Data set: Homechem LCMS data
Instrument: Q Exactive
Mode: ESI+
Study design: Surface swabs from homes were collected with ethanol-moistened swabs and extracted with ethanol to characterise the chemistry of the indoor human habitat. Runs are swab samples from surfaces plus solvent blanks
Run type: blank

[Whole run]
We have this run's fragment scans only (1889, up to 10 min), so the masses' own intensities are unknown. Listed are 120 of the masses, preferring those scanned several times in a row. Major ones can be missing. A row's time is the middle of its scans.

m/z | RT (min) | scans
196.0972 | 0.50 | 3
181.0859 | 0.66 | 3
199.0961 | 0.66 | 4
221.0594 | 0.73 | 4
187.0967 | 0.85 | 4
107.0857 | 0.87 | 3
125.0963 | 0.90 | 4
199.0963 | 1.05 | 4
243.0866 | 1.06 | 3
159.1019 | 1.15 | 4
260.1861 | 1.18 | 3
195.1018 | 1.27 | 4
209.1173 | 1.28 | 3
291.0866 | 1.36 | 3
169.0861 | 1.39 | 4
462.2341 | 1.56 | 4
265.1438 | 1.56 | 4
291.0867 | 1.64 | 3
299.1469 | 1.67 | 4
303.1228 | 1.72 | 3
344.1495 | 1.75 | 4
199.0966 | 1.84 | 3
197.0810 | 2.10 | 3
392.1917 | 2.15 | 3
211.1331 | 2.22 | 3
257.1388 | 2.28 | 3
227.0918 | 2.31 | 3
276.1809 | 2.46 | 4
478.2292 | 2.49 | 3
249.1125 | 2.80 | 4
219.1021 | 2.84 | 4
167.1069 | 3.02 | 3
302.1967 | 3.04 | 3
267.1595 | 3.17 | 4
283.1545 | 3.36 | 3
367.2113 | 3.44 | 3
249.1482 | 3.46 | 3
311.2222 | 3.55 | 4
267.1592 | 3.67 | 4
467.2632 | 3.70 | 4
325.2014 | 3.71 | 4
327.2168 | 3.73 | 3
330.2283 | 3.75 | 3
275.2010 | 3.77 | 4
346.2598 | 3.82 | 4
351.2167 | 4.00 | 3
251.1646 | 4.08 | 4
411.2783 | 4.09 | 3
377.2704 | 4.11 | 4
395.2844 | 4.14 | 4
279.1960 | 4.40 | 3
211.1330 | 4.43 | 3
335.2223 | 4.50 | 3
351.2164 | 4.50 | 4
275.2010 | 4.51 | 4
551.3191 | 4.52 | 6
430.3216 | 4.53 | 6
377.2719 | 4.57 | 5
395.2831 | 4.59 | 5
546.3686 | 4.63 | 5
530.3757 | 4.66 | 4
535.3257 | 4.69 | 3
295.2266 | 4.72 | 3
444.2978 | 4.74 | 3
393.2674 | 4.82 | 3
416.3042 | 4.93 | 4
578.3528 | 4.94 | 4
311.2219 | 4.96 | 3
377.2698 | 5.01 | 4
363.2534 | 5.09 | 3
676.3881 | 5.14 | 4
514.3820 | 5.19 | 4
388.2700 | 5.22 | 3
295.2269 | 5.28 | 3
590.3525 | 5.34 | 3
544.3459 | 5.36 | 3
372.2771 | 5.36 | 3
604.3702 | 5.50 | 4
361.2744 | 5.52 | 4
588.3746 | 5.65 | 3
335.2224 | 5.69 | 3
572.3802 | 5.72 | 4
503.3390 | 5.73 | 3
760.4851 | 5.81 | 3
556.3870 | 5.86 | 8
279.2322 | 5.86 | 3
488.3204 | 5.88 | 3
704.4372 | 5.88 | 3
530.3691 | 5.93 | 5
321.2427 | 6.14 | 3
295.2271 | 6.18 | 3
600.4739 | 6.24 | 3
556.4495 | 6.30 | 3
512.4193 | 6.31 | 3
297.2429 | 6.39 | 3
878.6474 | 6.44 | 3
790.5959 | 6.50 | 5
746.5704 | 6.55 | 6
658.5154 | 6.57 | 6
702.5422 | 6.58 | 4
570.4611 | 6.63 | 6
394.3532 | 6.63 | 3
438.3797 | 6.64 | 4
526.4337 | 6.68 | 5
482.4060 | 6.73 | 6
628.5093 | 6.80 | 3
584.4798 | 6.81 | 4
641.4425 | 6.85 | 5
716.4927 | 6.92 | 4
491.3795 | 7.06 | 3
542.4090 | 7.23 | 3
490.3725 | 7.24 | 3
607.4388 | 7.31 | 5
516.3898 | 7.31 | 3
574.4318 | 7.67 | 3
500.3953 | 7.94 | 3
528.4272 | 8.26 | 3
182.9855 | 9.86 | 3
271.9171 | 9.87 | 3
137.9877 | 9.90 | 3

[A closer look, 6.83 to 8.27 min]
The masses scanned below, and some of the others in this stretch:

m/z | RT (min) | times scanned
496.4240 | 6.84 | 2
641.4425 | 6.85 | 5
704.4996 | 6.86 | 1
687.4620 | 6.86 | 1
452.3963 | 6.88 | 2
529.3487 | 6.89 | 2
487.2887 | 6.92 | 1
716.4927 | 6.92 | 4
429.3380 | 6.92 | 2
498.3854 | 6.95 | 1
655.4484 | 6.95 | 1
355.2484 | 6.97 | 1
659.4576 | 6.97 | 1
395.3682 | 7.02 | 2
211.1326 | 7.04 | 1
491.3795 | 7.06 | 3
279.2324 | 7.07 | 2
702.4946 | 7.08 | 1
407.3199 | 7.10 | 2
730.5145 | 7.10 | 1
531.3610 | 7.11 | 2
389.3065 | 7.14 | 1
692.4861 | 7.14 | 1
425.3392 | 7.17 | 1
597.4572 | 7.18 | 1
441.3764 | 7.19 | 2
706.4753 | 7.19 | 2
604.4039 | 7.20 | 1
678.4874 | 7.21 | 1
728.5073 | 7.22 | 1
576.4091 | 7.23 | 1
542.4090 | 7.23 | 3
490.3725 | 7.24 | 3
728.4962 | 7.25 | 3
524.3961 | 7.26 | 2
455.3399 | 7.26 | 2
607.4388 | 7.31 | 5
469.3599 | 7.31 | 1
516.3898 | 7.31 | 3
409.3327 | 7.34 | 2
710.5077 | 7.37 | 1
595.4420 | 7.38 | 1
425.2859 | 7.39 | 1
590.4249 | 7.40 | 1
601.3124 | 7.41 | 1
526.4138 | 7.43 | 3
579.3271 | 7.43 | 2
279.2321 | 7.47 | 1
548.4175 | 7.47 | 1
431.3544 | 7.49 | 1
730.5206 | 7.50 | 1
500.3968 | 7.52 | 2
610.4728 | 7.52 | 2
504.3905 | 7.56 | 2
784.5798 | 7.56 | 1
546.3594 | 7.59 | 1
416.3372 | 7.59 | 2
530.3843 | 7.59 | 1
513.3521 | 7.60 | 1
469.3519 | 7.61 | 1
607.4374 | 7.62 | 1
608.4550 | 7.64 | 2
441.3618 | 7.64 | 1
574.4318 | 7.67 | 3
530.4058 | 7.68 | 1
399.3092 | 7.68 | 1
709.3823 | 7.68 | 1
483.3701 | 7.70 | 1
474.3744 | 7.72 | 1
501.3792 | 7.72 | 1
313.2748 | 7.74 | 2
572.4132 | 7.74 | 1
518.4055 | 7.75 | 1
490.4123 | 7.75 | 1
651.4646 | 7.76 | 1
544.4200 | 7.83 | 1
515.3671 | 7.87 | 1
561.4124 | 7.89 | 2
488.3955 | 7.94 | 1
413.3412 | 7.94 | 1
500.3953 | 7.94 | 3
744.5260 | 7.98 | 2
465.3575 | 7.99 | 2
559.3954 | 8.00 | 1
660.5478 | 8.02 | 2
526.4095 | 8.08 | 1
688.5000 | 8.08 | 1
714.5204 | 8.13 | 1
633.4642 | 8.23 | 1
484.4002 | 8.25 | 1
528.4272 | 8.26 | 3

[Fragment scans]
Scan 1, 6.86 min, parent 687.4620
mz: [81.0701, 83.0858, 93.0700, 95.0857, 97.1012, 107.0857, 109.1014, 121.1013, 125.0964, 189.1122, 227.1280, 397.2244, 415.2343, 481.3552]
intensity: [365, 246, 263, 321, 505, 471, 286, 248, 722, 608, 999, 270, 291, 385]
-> Low-mass fragments fit 109.1014 C8H13+, 107.0857 C8H11+, 97.1012 C7H13+, 95.0857 C7H11+, 81.0701 C6H9+. Ranked ion formulas (unconfirmed): C37H68O9P+ 0.23. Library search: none.

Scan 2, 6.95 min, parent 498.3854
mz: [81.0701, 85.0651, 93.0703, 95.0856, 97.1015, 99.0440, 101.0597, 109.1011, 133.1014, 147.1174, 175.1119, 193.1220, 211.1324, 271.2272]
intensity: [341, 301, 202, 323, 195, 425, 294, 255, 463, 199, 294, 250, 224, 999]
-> Low-mass fragments fit 109.1011 C8H13+, 101.0597 C5H9O2+, 95.0856 C7H11+, 85.0651 C5H9O+, 81.0701 C6H9+. No confident formula. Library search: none.

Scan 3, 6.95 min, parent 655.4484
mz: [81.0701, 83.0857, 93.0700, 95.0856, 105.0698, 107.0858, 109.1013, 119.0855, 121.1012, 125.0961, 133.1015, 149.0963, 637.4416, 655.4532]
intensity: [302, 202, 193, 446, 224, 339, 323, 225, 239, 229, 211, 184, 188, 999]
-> Low-mass fragments fit 119.0855 C9H11+, 109.1013 C8H13+, 107.0858 C8H11+, 95.0856 C7H11+, 81.0701 C6H9+. Ranked ion formulas (unconfirmed): C40H64O5P+ 0.32; C42H59N2O4+ 0.09. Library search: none.

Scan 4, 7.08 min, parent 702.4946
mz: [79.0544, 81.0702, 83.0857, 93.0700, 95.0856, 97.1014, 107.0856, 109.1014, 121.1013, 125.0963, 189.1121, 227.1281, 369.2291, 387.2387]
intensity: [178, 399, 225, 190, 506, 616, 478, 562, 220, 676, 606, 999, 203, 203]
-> Ranked ion formulas (unconfirmed): C41H68NO8+ 0.80. If right, neutral C41H67NO8, [M+H]+. Under C41H68NO8+: assigned product ions: 227.1281 C12H19O4+, 189.1121 C9H17O4+, 97.1014 C7H13+. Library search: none.

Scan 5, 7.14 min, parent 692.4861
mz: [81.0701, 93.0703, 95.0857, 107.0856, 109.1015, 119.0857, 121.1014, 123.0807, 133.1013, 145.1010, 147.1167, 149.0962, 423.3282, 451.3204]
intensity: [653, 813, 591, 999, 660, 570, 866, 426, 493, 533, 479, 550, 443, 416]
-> Ranked ion formulas (unconfirmed): C36H71NO9P+ 0.71; C38H66N3O8+ 0.17; C43H66NO6+ 0.10. If right, neutral C36H70NO9P, [M+H]+. Under C36H71NO9P+: assigned ions: 109.1015 C8H13+, 107.0856 C8H11+, 93.0703 C7H9+, 81.0701 C6H9+. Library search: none.

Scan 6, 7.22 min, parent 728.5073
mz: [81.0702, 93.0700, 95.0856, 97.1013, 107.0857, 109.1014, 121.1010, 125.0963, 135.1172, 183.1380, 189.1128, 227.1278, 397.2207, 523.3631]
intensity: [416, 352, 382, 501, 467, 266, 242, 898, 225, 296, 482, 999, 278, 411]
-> Low-mass fragments fit 107.0857 C8H11+, 97.1013 C7H13+, 95.0856 C7H11+, 93.0700 C7H9+, 81.0702 C6H9+. No confident formula. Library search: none.

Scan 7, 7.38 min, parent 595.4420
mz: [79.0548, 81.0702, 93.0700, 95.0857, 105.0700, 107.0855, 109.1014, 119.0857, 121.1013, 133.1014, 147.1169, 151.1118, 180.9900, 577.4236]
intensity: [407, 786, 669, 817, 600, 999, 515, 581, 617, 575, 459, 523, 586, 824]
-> Low-mass fragments fit 107.0855 C8H11+, 105.0700 C8H9+, 95.0857 C7H11+, 93.0700 C7H9+, 81.0702 C6H9+. No confident formula. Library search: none.

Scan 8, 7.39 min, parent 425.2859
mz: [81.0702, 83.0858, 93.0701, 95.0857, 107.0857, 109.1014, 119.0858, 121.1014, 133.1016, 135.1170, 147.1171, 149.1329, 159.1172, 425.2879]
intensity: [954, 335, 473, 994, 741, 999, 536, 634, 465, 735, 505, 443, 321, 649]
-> Low-mass fragments fit 135.1170 C10H15+, 109.1014 C8H13+, 107.0857 C8H11+, 95.0857 C7H11+, 81.0702 C6H9+. Ranked ion formulas (unconfirmed): C31H37O+ 0.45. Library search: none.

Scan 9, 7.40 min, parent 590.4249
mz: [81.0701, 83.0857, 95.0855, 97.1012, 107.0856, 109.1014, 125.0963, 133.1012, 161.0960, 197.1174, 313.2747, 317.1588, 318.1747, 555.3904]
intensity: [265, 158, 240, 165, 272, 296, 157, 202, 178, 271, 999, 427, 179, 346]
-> C31H60NO9+; most likely C31H56O9 as [M+NH4]+. No structure assigned. A better scan would help confirm this. Confidence 0.71.

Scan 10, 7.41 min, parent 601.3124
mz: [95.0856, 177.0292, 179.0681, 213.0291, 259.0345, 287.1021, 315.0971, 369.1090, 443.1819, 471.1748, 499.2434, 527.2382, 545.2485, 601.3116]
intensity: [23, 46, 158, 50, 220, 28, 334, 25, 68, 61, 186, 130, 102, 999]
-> Losses from the precursor: C4H8 to 545.2485. C28H51NaO10P+; most likely C28H51O10P as [M+Na]+. No structure assigned. Confidence 0.81.

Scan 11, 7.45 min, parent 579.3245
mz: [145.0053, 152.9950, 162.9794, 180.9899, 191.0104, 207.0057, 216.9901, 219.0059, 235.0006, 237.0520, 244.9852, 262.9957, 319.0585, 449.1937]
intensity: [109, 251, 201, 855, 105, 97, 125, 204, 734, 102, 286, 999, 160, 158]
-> No confident formula. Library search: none.

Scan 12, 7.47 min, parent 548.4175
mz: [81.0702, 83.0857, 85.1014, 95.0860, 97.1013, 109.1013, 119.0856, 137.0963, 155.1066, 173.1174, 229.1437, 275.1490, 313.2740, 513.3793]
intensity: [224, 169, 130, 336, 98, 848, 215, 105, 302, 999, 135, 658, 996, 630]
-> Losses from the precursor: H2O + NH3 to 513.3793. Low-mass fragments fit 173.1174 C9H17O3+, 119.0856 C9H11+, 109.1013 C8H13+, 95.0860 C7H11+, 81.0702 C6H9+. Ranked ion formulas (unconfirmed): C29H58NO8+ 0.41. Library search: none.

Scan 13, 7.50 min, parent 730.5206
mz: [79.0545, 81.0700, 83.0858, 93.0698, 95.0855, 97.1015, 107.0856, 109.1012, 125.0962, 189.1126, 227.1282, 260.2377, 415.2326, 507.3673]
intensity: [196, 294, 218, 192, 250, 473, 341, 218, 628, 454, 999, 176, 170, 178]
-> Low-mass fragments fit 109.1012 C8H13+, 107.0856 C8H11+, 97.1015 C7H13+, 95.0855 C7H11+, 81.0700 C6H9+. No confident formula. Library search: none.

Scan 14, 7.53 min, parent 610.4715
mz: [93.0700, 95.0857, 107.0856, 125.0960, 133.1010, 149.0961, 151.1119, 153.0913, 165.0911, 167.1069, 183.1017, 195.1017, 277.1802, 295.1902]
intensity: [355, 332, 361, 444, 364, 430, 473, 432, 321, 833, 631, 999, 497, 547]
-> Peaks explained: 195.1017 C11H15O3+, 167.1069 C10H15O2+. Best ion formula, uncertain: C35H64NO7+. Confidence 0.54.
Possible structures for C35H60O7 [M+NH4]+ (probability):
  CCCCCCCCCCCCC(O)C1CCC(C(O)CCCCC(=O)CC2CCCC(CC3=CC(C)OC3=O)O2)O1 0.20
  CCCCCCCCC(O)C1CCC(C2CCC(C(O)CCCCC(=O)CCCCCCCC3=CC(C)OC3=O)O2)O1 0.05
  none of these 0.75

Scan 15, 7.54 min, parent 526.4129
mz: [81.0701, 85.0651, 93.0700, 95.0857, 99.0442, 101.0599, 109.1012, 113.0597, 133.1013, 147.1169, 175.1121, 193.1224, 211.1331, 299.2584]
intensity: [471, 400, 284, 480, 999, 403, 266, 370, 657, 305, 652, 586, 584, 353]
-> C30H56NO6+; most likely C30H52O6 as [M+NH4]+. No structure assigned. A better scan would help confirm this. Confidence 0.80.

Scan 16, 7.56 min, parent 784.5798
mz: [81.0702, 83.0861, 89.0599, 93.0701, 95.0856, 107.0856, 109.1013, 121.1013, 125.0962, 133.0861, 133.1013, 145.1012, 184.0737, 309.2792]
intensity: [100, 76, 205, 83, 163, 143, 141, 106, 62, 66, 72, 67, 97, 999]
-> C40H82NO13+; most likely C40H78O13 as [M+NH4]+. No structure assigned. A better scan would help confirm this. Confidence 0.91.
Possible structures for C40H78O13 [M+NH4]+ (probability):
  CCCCCCCCC=CCCCCCCCC(=O)OCCOCCOCCOCCOCCOCCOCCOCCOCCOCCOCCO (in silico) 0.18
  none of these 0.82

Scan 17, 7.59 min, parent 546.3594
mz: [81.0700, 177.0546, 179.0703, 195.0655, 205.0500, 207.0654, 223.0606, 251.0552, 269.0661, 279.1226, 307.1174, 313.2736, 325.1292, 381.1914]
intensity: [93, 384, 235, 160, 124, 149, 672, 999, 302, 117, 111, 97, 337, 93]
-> Low-mass fragments fit 81.0700 C6H9+. No confident formula. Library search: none.

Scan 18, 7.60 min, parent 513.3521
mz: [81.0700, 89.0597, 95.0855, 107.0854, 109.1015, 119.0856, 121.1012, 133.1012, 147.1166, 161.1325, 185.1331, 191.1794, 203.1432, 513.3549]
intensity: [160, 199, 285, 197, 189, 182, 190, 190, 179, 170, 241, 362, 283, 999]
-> Peaks explained: 191.1794 C14H23+, 95.0855 C7H11+. C30H50NaO5+; most likely C30H50O5 as [M+Na]+. No structure assigned. Confidence 0.74.

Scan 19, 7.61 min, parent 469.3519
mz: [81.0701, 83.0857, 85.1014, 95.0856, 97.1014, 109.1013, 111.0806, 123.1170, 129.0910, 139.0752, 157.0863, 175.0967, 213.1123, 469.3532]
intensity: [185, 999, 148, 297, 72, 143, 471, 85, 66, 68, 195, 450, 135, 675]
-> Fragments: 175.0967 C8H15O4+, 157.0863 C8H13O3+, 111.0806 C7H11O+, 95.0856 C7H11+, 83.0857 C6H11+, 81.0701 C6H9+. Best ion formula, uncertain: C27H49O6+. Confidence 0.88.

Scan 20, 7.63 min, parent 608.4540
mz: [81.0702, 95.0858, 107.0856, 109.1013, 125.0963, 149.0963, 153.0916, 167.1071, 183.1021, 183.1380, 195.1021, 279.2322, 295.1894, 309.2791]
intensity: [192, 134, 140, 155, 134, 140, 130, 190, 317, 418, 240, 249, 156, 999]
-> Ranked ion formulas (unconfirmed): C35H62NO7+ 0.71. Under C35H62NO7+: assigned product ions: 309.2791 C20H37O2+, 279.2322 C18H31O2+, 195.1021 C11H15O3+, 183.1380 C11H19O2+, 183.1021 C10H15O3+, 81.0702 C6H9+. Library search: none.

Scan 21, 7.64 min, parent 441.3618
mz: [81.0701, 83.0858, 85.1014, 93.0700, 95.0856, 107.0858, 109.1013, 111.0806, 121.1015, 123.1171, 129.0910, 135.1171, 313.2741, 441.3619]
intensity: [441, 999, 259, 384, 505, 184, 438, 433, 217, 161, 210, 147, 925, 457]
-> Low-mass fragments fit 111.0806 C7H11O+, 109.1013 C8H13+, 95.0856 C7H11+, 83.0858 C6H11+, 81.0701 C6H9+. No confident formula. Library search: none.

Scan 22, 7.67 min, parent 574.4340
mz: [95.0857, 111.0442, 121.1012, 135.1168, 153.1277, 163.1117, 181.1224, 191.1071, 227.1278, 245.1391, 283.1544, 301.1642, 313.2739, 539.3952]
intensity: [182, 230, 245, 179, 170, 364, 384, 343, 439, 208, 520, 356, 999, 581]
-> Losses from the precursor: H2O + NH3 to 539.3952. Fragment formulas: 539.3952 C31H55O7+, 313.2739 C19H37O3+, 283.1544 C15H23O5+, 227.1278 C12H19O4+. Best ion formula, uncertain: C31H60NO8+.

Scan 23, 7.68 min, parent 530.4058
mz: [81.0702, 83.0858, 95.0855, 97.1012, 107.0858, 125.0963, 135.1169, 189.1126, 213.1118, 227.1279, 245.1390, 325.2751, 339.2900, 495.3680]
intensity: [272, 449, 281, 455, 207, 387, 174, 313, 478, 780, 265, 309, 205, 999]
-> Losses from the precursor: H2O + NH3 to 495.3680. Best ion formula, uncertain: C29H56NO7+.

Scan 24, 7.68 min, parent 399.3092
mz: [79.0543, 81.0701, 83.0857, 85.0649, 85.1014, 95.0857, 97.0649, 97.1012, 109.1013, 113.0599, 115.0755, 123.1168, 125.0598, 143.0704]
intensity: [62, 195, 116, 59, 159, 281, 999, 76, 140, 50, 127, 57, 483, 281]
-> Peaks explained: 143.0704 C7H11O3+, 125.0598 C7H9O2+, 97.0649 C6H9O+. Best ion formula, uncertain: C23H43O5+. Confidence 0.65.

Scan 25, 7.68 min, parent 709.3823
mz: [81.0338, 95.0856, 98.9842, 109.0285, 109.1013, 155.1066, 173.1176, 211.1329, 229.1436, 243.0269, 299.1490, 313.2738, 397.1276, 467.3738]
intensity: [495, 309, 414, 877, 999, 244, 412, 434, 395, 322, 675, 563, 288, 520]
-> Low-mass fragments fit 173.1176 C9H17O3+, 109.1013 C8H13+, 109.0285 C6H5O2+, 95.0856 C7H11+, 81.0338 C5H5O+. No confident formula. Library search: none.

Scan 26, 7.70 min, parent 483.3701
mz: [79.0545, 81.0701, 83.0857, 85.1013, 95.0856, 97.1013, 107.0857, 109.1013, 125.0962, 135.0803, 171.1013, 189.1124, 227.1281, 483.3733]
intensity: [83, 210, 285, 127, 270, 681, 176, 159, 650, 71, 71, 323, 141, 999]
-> Ranked ion formulas (unconfirmed): C28H51O6+ 0.51. If right, neutral C28H50O6, [M+H]+. Under C28H51O6+: fragment formulas: 189.1124 C9H17O4+, 97.1013 C7H13+, 83.0857 C6H11+. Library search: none.

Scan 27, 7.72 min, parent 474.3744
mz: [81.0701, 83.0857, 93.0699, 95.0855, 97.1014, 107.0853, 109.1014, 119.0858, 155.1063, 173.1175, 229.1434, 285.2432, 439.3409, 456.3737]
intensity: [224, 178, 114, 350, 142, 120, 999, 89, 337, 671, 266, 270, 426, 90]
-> Low-mass fragments fit 173.1175 C9H17O3+, 109.1014 C8H13+, 95.0855 C7H11+, 83.0857 C6H11+, 81.0701 C6H9+. No confident formula. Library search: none.

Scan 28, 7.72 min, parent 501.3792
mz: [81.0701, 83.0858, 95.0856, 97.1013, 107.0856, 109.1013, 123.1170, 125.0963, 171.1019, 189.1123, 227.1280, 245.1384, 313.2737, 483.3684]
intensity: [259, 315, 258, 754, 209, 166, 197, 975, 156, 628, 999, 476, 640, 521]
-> Losses from the precursor: H2O to 483.3684. Peaks explained: 227.1280 C12H19O4+, 97.1013 C7H13+. Best ion formula, uncertain: C28H53O7+.

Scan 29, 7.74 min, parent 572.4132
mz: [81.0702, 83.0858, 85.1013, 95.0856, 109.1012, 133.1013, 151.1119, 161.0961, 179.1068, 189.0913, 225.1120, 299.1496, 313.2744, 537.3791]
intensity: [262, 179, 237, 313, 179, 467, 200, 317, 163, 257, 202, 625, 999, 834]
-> Assigned product ions: 537.3791 C31H53O7+, 313.2744 C19H37O3+, 299.1496 C15H23O6+, 161.0961 C11H13O+, 95.0856 C7H11+, 81.0702 C6H9+. Best ion formula, uncertain: C31H58NO8+.

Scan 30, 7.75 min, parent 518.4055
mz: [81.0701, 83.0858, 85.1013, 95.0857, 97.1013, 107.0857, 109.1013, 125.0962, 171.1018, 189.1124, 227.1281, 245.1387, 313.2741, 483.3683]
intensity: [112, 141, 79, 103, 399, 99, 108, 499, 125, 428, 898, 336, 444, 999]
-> Losses from the precursor: H2O + NH3 to 483.3683. Assigned product ions: 483.3683 C28H51O6+, 227.1281 C12H19O4+. Best ion formula, uncertain: C28H56NO7+.

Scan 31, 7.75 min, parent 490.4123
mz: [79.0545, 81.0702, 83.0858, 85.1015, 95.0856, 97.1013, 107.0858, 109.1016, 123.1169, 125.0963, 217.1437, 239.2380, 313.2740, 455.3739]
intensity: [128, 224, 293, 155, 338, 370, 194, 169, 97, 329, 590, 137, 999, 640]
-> Losses from the precursor: H2O + NH3 to 455.3739. Assigned ions: 455.3739 C27H51O5+, 313.2740 C19H37O3+. Best ion formula, uncertain: C27H56NO6+.

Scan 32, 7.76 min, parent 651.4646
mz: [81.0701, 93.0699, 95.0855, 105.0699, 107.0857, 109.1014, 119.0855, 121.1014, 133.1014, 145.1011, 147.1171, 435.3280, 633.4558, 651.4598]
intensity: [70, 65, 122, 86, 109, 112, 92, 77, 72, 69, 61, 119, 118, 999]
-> Losses from the precursor: H2O to 633.4558. Low-mass fragments fit 119.0855 C9H11+, 109.1014 C8H13+, 107.0857 C8H11+, 105.0699 C8H9+, 95.0855 C7H11+. No confident formula. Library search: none.

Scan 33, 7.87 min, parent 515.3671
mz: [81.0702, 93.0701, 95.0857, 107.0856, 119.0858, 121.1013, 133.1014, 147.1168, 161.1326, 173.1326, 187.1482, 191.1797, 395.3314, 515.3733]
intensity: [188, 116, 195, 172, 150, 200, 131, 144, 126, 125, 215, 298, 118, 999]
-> Low-mass fragments fit 161.1326 C12H17+, 119.0858 C9H11+, 107.0856 C8H11+, 95.0857 C7H11+, 81.0702 C6H9+. No confident formula. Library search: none.

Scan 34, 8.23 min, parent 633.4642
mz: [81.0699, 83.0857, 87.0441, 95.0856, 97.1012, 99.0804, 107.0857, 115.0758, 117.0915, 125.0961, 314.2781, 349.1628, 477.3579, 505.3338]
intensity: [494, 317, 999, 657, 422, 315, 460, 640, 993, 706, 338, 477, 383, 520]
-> Low-mass fragments fit 117.0915 C6H13O2+, 115.0758 C6H11O2+, 95.0856 C7H11+, 87.0441 C4H7O2+, 81.0699 C6H9+. No confident formula. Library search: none.

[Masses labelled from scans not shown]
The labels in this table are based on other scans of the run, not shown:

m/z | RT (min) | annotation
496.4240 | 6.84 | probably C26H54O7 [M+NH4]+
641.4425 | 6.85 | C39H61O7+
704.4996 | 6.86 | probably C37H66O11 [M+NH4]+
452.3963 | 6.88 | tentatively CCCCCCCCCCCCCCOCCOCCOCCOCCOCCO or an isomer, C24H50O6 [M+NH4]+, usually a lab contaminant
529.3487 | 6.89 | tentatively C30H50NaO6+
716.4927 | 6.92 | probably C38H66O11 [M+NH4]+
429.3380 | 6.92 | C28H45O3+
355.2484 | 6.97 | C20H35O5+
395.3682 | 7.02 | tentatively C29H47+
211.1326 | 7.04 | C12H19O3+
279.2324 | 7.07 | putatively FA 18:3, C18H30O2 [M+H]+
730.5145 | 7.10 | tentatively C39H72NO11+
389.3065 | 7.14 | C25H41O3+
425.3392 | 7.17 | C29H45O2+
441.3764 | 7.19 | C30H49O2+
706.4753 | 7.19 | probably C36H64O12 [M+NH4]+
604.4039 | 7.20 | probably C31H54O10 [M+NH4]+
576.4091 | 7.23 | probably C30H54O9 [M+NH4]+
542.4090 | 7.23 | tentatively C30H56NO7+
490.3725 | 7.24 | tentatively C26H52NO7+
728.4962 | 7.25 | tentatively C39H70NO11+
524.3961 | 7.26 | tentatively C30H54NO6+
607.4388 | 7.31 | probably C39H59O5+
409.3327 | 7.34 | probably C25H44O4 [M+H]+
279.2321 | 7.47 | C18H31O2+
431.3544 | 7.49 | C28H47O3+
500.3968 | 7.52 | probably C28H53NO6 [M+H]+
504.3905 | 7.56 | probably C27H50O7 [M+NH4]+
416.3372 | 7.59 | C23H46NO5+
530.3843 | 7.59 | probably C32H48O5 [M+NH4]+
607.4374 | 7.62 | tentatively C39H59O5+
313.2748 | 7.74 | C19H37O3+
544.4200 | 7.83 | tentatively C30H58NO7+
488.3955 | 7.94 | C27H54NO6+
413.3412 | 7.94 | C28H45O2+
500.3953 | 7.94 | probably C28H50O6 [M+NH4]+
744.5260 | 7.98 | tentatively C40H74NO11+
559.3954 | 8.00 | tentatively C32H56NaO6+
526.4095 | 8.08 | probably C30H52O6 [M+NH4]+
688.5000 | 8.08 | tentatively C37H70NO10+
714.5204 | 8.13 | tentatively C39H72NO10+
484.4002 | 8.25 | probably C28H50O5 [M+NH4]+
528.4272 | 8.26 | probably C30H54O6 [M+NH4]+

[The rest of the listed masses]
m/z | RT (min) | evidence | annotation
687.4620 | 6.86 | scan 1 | unknown
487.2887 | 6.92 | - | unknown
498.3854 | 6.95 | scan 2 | unknown
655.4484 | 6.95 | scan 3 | unknown
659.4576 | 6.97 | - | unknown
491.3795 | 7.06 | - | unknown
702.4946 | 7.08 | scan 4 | unknown
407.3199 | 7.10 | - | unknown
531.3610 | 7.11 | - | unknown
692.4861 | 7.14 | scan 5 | unknown
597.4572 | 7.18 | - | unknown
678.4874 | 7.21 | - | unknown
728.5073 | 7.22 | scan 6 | unknown
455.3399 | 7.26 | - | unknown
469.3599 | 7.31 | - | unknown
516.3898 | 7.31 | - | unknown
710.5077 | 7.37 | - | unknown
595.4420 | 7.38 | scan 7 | unknown
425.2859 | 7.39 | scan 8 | unknown
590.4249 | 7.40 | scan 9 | probably C31H56O9 [M+NH4]+
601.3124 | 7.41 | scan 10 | probably C28H51O10P [M+Na]+
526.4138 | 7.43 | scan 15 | probably C30H52O6 [M+NH4]+
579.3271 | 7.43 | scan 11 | unknown
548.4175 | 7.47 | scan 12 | unknown
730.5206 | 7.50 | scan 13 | unknown
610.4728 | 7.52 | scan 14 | tentatively C35H64NO7+
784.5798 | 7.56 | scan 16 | probably C40H78O13 [M+NH4]+
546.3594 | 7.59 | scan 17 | unknown
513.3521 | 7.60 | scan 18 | probably C30H50O5 [M+Na]+
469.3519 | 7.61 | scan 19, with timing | probably [M+H-H2O]+ of the molecule that gives 504.3905 (C27H50O7)
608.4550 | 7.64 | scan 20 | unknown
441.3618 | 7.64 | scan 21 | unknown
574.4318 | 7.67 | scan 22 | tentatively C31H60NO8+
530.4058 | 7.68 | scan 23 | tentatively C29H56NO7+
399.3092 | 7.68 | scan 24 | tentatively C23H43O5+
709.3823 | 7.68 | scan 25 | unknown
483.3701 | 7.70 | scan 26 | unknown
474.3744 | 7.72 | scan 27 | unknown
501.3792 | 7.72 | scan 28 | tentatively C28H53O7+
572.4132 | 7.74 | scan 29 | tentatively C31H58NO8+
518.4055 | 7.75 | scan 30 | tentatively C28H56NO7+
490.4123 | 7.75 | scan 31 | tentatively C27H56NO6+
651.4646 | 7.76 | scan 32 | unknown
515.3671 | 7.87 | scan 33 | unknown
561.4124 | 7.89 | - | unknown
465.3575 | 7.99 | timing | probably [M+H-H2O]+ of the molecule that gives 500.3953 (C28H50O6)
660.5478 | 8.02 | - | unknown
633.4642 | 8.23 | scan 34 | unknown

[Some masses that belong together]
- At 7.56 min, 2 masses probably come from one molecule, C27H50O7: 504.3905 [M+NH4]+ and 469.3519 [M+H-H2O]+.
- At 7.94 min, 2 masses probably come from one molecule, C28H50O6: 500.3953 [M+NH4]+ and 465.3575 [M+H-H2O]+.